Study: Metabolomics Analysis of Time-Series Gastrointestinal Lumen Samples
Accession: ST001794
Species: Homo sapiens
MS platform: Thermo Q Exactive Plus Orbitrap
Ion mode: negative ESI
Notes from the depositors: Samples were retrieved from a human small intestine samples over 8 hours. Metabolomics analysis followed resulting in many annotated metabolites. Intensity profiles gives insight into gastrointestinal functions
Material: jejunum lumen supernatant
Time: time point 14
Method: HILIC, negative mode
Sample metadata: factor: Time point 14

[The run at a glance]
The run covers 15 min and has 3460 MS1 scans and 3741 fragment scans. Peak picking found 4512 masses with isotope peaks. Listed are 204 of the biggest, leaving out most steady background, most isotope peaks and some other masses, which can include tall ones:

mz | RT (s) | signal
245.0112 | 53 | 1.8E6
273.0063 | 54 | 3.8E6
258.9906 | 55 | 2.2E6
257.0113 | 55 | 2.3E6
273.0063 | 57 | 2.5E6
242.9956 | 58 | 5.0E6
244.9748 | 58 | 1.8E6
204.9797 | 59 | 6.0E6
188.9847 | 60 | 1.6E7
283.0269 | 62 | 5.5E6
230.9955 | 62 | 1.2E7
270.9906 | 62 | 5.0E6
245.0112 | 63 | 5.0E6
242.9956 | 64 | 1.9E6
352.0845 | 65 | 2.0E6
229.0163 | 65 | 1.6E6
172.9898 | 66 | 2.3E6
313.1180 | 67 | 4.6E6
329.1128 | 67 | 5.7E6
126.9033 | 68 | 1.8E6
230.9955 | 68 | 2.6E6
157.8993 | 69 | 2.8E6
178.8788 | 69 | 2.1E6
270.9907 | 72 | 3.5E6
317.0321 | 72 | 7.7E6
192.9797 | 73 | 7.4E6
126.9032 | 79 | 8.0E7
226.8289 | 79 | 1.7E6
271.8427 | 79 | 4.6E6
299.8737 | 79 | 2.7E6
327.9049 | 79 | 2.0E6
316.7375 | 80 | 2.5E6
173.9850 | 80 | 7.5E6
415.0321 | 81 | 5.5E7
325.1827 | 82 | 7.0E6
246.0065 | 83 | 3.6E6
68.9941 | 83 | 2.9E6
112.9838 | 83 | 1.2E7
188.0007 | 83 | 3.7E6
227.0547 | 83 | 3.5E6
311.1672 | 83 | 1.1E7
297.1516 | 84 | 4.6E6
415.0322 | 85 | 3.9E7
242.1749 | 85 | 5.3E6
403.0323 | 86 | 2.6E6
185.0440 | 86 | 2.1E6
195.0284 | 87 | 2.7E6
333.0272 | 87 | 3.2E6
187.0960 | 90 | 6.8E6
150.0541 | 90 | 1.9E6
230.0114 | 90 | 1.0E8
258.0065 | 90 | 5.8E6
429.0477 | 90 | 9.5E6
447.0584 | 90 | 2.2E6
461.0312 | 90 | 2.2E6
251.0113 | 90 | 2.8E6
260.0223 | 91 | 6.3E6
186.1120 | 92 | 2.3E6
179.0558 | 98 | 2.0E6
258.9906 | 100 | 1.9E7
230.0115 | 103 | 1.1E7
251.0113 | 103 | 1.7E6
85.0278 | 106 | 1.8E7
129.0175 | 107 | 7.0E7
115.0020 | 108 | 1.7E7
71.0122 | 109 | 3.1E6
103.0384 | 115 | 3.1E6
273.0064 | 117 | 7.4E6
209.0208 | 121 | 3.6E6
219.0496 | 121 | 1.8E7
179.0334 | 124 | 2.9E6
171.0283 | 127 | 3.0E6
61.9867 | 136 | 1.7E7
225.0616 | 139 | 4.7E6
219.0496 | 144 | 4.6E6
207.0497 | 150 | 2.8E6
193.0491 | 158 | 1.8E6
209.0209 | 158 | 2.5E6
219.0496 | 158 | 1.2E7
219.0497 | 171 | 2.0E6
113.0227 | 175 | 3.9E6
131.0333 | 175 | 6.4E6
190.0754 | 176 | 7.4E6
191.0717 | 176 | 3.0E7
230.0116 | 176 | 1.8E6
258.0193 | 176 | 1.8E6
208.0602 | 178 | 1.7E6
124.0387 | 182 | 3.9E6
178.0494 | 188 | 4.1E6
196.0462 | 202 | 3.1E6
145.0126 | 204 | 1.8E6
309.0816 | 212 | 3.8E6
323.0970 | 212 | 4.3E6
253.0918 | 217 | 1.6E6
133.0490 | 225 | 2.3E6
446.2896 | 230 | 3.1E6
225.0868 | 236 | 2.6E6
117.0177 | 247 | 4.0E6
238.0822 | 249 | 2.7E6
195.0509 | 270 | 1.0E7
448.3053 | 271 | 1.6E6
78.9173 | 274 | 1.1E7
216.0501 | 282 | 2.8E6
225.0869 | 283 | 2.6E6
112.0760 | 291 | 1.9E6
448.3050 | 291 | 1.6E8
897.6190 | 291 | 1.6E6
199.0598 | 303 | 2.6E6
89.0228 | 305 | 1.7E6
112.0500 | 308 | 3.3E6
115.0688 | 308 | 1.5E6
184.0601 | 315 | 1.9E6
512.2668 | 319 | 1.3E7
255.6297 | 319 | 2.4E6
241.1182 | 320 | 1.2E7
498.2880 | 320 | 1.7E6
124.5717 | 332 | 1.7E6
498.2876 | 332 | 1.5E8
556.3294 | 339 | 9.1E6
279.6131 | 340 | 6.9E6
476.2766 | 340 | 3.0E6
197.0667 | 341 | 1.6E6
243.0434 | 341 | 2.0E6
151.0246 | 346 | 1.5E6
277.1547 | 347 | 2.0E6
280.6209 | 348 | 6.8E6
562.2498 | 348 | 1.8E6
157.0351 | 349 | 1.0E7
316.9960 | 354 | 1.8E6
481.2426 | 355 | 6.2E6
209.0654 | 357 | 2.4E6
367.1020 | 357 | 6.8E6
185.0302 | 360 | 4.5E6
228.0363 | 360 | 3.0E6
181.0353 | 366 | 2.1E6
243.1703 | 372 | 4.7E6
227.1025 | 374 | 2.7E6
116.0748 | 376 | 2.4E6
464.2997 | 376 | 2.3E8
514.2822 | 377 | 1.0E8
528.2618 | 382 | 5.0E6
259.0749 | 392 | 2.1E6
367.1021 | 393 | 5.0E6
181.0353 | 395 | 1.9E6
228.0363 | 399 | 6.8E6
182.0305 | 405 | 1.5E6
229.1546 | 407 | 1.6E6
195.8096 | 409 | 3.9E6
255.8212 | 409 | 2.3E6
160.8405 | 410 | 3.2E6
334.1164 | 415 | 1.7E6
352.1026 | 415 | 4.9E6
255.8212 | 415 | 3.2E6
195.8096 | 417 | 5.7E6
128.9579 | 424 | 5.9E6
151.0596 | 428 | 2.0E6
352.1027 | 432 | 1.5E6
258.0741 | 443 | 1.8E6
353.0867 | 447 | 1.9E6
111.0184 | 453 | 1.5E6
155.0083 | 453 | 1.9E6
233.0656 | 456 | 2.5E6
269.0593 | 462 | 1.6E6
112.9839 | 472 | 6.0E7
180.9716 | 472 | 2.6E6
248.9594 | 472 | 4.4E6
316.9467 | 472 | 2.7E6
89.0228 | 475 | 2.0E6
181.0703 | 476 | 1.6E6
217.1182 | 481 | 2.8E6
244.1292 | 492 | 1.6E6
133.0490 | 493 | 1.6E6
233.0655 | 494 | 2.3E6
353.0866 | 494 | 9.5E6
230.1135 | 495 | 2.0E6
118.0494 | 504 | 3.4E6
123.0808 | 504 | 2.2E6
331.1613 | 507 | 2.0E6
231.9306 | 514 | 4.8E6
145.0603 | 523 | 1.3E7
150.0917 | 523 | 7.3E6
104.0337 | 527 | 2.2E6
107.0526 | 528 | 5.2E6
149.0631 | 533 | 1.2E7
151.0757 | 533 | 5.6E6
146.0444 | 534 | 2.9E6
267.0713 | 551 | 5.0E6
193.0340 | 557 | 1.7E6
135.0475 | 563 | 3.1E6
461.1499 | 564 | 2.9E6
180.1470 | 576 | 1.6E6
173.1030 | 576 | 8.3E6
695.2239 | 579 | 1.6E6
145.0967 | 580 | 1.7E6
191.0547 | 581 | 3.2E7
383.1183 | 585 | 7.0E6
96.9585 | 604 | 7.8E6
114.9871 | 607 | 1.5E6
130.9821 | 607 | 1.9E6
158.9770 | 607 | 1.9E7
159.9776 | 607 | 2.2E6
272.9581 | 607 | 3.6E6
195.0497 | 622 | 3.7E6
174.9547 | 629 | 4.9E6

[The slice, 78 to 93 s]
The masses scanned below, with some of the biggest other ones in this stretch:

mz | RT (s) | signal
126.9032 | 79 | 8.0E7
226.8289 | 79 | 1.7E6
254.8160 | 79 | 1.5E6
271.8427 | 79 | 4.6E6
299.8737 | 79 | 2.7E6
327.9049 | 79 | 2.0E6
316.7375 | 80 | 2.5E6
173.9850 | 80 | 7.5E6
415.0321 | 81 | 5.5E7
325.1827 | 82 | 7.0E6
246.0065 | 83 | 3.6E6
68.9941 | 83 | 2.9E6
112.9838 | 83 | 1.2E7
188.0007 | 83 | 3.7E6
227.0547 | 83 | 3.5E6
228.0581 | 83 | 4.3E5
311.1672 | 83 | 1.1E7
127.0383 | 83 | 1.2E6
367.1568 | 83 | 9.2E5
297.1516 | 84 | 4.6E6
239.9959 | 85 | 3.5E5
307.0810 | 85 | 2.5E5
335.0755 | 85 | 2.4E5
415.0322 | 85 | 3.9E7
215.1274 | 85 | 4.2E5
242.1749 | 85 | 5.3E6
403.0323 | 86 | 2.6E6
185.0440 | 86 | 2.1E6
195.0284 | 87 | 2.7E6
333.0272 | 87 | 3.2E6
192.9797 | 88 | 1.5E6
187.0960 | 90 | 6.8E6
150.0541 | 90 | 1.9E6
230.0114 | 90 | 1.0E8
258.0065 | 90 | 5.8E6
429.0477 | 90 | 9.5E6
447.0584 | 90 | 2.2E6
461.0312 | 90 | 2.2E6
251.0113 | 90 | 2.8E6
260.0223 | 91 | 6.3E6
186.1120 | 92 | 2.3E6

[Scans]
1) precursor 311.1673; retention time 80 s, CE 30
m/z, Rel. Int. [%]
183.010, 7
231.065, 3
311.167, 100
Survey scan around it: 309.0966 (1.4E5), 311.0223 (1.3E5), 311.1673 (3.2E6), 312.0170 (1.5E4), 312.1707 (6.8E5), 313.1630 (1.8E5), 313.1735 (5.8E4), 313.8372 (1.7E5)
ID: Likely formula C17H28O3S ([M-H]-, ion C17H27O3S-). Estimated probability 0.93. Class: Benzene and substituted derivatives. This scan alone may not settle the call.
Structure candidates for C17H28O3S [M-H]-, most likely first: 4-undecan-2-ylbenzenesulfonic acid, CCCCCCCCCC(C)c1ccc(S(=O)(=O)O)cc1 0.17; none of these 0.83
Assigned peaks: 183.010 C8H7O3S-; 311.167 C17H27O3S- (precursor)

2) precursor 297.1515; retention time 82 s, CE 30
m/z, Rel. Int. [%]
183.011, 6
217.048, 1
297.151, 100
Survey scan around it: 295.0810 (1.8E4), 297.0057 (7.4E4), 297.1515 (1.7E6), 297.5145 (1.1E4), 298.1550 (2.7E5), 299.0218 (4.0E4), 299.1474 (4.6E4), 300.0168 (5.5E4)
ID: Likely formula C16H26O3S ([M-H]-, ion C16H25O3S-). Estimated probability 0.93. Class: Benzene and substituted derivatives. This scan alone may not settle the call.
Structure candidates for C16H26O3S [M-H]-, most likely first: 4-decan-3-ylbenzenesulfonic acid, CCCCCCCC(CC)c1ccc(S(=O)(=O)O)cc1 0.17; 4-decan-2-ylbenzenesulfonic acid, CCCCCCCCC(C)c1ccc(S(=O)(=O)O)cc1 0.06; 4-decylbenzenesulfonic acid, CCCCCCCCCCc1ccc(S(=O)(=O)O)cc1 0.04; 4-decan-5-ylbenzenesulfonic acid, CCCCCC(CCCC)c1ccc(S(=O)(=O)O)cc1 0.04; C10-LAS, CCCCCCC(CCC)c1ccc(S(=O)(=O)O)cc1 0.03; none of these 0.66
Assigned peaks: 183.011 C8H7O3S-; 297.151 C16H25O3S- (precursor)

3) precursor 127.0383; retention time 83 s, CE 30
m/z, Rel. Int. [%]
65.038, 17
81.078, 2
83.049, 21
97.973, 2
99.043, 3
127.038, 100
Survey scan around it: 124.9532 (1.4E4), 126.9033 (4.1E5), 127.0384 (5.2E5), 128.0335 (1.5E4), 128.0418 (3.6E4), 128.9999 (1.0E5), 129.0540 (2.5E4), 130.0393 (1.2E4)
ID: Losses from the precursor: CO to 99.043, CO2 to 83.049.

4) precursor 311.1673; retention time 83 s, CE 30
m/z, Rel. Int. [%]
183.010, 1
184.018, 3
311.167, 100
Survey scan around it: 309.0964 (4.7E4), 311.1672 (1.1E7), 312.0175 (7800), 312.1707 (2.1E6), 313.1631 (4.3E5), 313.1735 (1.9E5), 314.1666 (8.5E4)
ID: Likely formula C17H28O3S ([M-H]-, ion C17H27O3S-). Estimated probability 0.93. Class: Benzene and substituted derivatives. This scan alone may not settle the call.
Structure candidates for C17H28O3S [M-H]-, most likely first: 4-undecan-2-ylbenzenesulfonic acid, CCCCCCCCCC(C)c1ccc(S(=O)(=O)O)cc1 0.17; none of these 0.83
Assigned peaks: 183.010 C8H7O3S-; 184.018 C8H8O3S-•; 311.167 C17H27O3S- (precursor)

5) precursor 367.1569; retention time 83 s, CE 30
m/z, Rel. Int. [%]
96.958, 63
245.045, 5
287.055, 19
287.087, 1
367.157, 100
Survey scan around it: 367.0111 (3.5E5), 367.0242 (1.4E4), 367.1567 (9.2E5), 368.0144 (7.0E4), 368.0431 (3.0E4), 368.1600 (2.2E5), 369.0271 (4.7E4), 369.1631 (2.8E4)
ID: [M-H]- of C19H28O5S; best candidate, uncertain: dehydroepiandrosterone sulfate, CC12CCC3C(CC=C4CC(OS(=O)(=O)O)CCC43C)C1CCC2=O. Estimated probability 0.58. Class: Steroids and steroid derivatives.
Structure candidates for C19H28O5S [M-H]-, most likely first: dehydroepiandrosterone sulfate, CC12CCC3C(CC=C4CC(OS(=O)(=O)O)CCC43C)C1CCC2=O 0.58; CC1CC2C(CC=C3CC(OS(=O)(=O)O)CCC32C)C2CCC(=O)C12 0.07; CC12CCCCC1=CCC1C2CCC2(COS(=O)(=O)O)C(=O)CCC12 0.04; none of these 0.31
Assigned peaks: 96.958 HO4S-; 367.157 C19H27O5S- (precursor)

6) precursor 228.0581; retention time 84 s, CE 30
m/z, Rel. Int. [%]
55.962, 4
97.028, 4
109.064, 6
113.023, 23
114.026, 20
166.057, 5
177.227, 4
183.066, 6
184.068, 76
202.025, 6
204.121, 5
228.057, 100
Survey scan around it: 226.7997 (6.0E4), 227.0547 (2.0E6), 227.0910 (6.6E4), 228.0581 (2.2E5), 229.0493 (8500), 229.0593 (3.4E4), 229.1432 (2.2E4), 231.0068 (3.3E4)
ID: The ion is C10H11O6-. What was isolated is the M+1 isotope of that ion.

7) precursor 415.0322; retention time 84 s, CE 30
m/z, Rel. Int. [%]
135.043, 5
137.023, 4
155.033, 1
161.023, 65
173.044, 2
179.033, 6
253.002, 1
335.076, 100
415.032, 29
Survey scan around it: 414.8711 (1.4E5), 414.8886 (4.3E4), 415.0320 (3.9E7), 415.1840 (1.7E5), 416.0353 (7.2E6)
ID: Best ion formula, uncertain: C16H15O11S-. Estimated probability 0.58.
Structure candidates for C16H16O11S [M-H]-, most likely first: O=C(C=Cc1ccc(O)c(O)c1)OC1CC(C(=O)O)=CC(O)C1OS(=O)(=O)O 0.27; none of these 0.73
Assigned peaks: 135.043 C8H7O2-; 137.023 C7H5O3-; 161.023 C9H5O3-; 179.033 C9H7O4-; 335.076 C16H15O8-; 415.032 C16H15O11S- (precursor)

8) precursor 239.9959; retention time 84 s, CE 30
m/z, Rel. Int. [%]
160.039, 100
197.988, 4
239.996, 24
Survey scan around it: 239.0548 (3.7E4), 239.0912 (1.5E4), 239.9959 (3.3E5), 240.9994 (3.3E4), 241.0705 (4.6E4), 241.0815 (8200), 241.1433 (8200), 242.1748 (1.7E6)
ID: Likely formula C9H7NO5S ([M-H]-, ion C9H6NO5S-). Estimated probability 0.81.
Assigned peaks: 160.039 C9H6NO2-; 239.996 C9H6NO5S- (precursor)

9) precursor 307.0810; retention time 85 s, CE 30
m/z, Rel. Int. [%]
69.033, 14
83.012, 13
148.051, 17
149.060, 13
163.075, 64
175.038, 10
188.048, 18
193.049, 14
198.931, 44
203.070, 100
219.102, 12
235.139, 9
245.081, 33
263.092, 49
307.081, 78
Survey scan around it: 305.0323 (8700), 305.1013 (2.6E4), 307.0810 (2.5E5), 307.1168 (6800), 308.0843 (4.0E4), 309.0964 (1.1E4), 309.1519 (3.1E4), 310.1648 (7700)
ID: Best ion formula, uncertain: C15H15O7-. Estimated probability 0.84.
Assigned peaks: 148.051 C9H8O2-•; 149.060 C9H9O2-; 163.075 C10H11O2-; 175.038 C10H7O3-; 193.049 C10H9O4-; 203.070 C12H11O3-; 219.102 C13H15O3-; 245.081 C14H13O4-; 263.092 C14H15O5-; 307.081 C15H15O7- (precursor)

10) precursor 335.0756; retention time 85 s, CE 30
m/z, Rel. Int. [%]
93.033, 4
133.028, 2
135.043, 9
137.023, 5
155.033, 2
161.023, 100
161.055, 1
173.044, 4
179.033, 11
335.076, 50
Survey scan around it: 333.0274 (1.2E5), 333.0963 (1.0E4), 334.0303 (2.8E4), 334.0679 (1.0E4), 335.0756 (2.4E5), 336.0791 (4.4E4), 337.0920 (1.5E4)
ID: Appears at about the same time as scan 7, whose fragments include this mass, so it may be a piece broken off in the ion source. Going by this scan only: Level 3: related to the [M-H-H2O]- ion of 3-O-Feruloylquinic acid, COc1cc(C=CC(=O)OC2CC(O)(C(=O)O)CC(O)C2O)ccc1O, with -CH2 (-14.0157 Da). 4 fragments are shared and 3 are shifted. Ion formula C16H15O8-.
Assigned peaks: 93.033 C6H5O-; 135.043 C8H7O2-; 137.023 C7H5O3-; 155.033 C7H7O4-; 161.023 C9H5O3-; 173.044 C7H9O5-; 179.033 C9H7O4-; 335.076 C16H15O8- (precursor)

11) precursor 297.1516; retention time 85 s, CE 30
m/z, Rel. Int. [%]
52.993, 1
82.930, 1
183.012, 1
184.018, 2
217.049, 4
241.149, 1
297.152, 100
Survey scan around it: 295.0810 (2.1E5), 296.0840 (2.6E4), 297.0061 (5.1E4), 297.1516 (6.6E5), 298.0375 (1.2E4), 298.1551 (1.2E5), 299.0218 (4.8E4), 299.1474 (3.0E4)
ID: Best ion formula, uncertain: C16H25O3S-. This scan alone may not settle the call.

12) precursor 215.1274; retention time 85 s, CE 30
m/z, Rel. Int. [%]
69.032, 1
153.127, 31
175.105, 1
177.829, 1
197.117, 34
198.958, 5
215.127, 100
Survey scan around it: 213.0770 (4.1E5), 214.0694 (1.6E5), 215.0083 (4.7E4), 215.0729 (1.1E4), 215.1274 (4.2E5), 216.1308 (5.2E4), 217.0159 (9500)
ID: [M-H]- of C11H20O4; best candidate, uncertain: Undecanedioic acid, O=C(O)CCCCCCCCCC(=O)O. Estimated probability 0.60. Class: Fatty Acyls.
Structure candidates for C11H20O4 [M-H]-, most likely first: Undecanedioic acid, O=C(O)CCCCCCCCCC(=O)O 0.60; none of these 0.40
Assigned peaks: 153.127 C10H17O-; 197.117 C11H17O3-; 215.127 C11H19O4- (precursor)

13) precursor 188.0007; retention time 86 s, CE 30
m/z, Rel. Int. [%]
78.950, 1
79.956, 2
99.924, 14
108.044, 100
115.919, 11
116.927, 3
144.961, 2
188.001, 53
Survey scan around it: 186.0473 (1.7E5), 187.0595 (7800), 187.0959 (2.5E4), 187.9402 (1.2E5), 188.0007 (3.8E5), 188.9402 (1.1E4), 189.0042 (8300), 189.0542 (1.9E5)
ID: Likely formula C6H7NO4S ([M-H]-, ion C6H6NO4S-). Estimated probability 1.00.
Structure candidates for C6H7NO4S [M-H]-, most likely first: (3-aminophenyl) hydrogen sulfate, Nc1cccc(OS(=O)(=O)O)c1 0.06; Cc1ccc(OS(=O)(=O)O)cn1 (in silico) 0.04; 4-aminophenyl hydrogen sulfate, Nc1ccc(OS(=O)(=O)O)cc1 0.04; none of these 0.86
Assigned peaks: 108.044 C6H6NO-; 188.001 C6H6NO4S- (precursor)

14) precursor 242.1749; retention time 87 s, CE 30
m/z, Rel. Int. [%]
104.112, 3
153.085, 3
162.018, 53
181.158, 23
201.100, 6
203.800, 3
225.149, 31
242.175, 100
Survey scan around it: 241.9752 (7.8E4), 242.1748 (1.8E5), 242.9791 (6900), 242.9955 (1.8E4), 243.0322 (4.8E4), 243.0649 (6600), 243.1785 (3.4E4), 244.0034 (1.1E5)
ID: Likely formula C13H25NO3 ([M-H]-, ion C13H24NO3-).

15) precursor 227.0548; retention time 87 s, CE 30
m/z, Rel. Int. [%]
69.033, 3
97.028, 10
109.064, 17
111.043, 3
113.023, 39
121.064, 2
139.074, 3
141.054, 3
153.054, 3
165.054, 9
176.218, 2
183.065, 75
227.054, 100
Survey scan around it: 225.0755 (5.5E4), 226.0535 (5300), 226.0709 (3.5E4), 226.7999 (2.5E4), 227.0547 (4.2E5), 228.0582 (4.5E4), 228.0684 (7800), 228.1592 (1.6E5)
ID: The ion is C10H11O6-. Estimated probability 0.98.
Assigned peaks: 97.028 C5H5O2-; 109.064 C7H9O-; 113.023 C5H5O3-; 139.074 C8H11O2-; 153.054 C8H9O3-; 165.054 C9H9O3-; 183.065 C9H11O4-; 227.054 C10H11O6- (precursor)

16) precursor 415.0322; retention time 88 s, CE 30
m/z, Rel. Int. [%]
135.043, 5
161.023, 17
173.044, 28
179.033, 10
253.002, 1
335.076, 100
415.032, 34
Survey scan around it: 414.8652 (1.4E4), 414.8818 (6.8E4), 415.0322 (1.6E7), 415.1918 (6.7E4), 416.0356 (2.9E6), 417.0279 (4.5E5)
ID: Best ion formula, uncertain: C16H15O11S-. Estimated probability 0.58.
Structure candidates for C16H16O11S [M-H]-, most likely first: O=C(C=Cc1ccc(O)c(O)c1)OC1CC(C(=O)O)=CC(O)C1OS(=O)(=O)O 0.27; none of these 0.73
Assigned peaks: 135.043 C8H7O2-; 161.023 C9H5O3-; 173.044 C7H9O5-; 179.033 C9H7O4-; 335.076 C16H15O8-; 415.032 C16H15O11S- (precursor)

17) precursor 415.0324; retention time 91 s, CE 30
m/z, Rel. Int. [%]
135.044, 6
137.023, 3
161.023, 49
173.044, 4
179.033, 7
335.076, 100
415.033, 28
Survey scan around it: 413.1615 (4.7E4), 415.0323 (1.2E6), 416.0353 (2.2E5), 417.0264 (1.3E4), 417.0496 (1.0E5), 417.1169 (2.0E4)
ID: Best ion formula, uncertain: C16H15O11S-. Estimated probability 0.58.
Structure candidates for C16H16O11S [M-H]-, most likely first: O=C(C=Cc1ccc(O)c(O)c1)OC1CC(C(=O)O)=CC(O)C1OS(=O)(=O)O 0.27; none of these 0.73
Assigned peaks: 135.044 C8H7O2-; 161.023 C9H5O3-; 179.033 C9H7O4-; 335.076 C16H15O8-; 415.033 C16H15O11S- (precursor)

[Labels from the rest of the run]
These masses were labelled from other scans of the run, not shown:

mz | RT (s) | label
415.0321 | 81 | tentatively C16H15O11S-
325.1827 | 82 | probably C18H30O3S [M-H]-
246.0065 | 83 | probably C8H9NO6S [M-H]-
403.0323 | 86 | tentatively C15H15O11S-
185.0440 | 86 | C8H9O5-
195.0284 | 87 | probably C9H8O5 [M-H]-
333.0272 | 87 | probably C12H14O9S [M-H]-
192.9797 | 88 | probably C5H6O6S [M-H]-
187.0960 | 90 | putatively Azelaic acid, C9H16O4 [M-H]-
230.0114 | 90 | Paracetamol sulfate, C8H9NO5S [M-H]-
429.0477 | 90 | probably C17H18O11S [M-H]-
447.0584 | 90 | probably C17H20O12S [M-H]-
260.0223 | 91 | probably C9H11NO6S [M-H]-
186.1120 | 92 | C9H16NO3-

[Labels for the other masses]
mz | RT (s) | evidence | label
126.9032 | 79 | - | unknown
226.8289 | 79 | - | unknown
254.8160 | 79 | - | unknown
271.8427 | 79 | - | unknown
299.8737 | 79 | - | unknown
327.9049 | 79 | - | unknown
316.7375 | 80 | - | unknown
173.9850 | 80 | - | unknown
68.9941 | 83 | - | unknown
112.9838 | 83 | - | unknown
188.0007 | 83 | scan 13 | probably C6H7NO4S [M-H]-
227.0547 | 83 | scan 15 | C10H11O6-
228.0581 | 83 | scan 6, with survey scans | probably an isotope peak of 227.0547
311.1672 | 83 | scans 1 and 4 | probably C17H28O3S [M-H]-
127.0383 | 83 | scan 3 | unknown
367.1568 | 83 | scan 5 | tentatively dehydroepiandrosterone sulfate, C19H28O5S [M-H]-
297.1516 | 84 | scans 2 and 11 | probably C16H26O3S [M-H]-
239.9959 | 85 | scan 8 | probably C9H7NO5S [M-H]-
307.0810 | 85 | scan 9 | tentatively C15H15O7-
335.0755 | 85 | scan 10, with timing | C16H15O8-, probably an in-source fragment of the molecule that gives 415.0322 (tentatively C16H15O11S-)
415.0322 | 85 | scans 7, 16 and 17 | tentatively C16H15O11S-
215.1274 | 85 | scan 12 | tentatively Undecanedioic acid, C11H20O4 [M-H]-
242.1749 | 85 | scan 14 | probably C13H25NO3 [M-H]-
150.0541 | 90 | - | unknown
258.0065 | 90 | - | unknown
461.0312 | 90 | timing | probably [2M-H]- of the molecule that gives 230.0114 (Paracetamol sulfate)
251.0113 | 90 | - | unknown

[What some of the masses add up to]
- At 90 s, 2 masses probably come from one molecule, Paracetamol sulfate (C8H9NO5S): 230.0114 [M-H]- and 461.0312 [2M-H]-.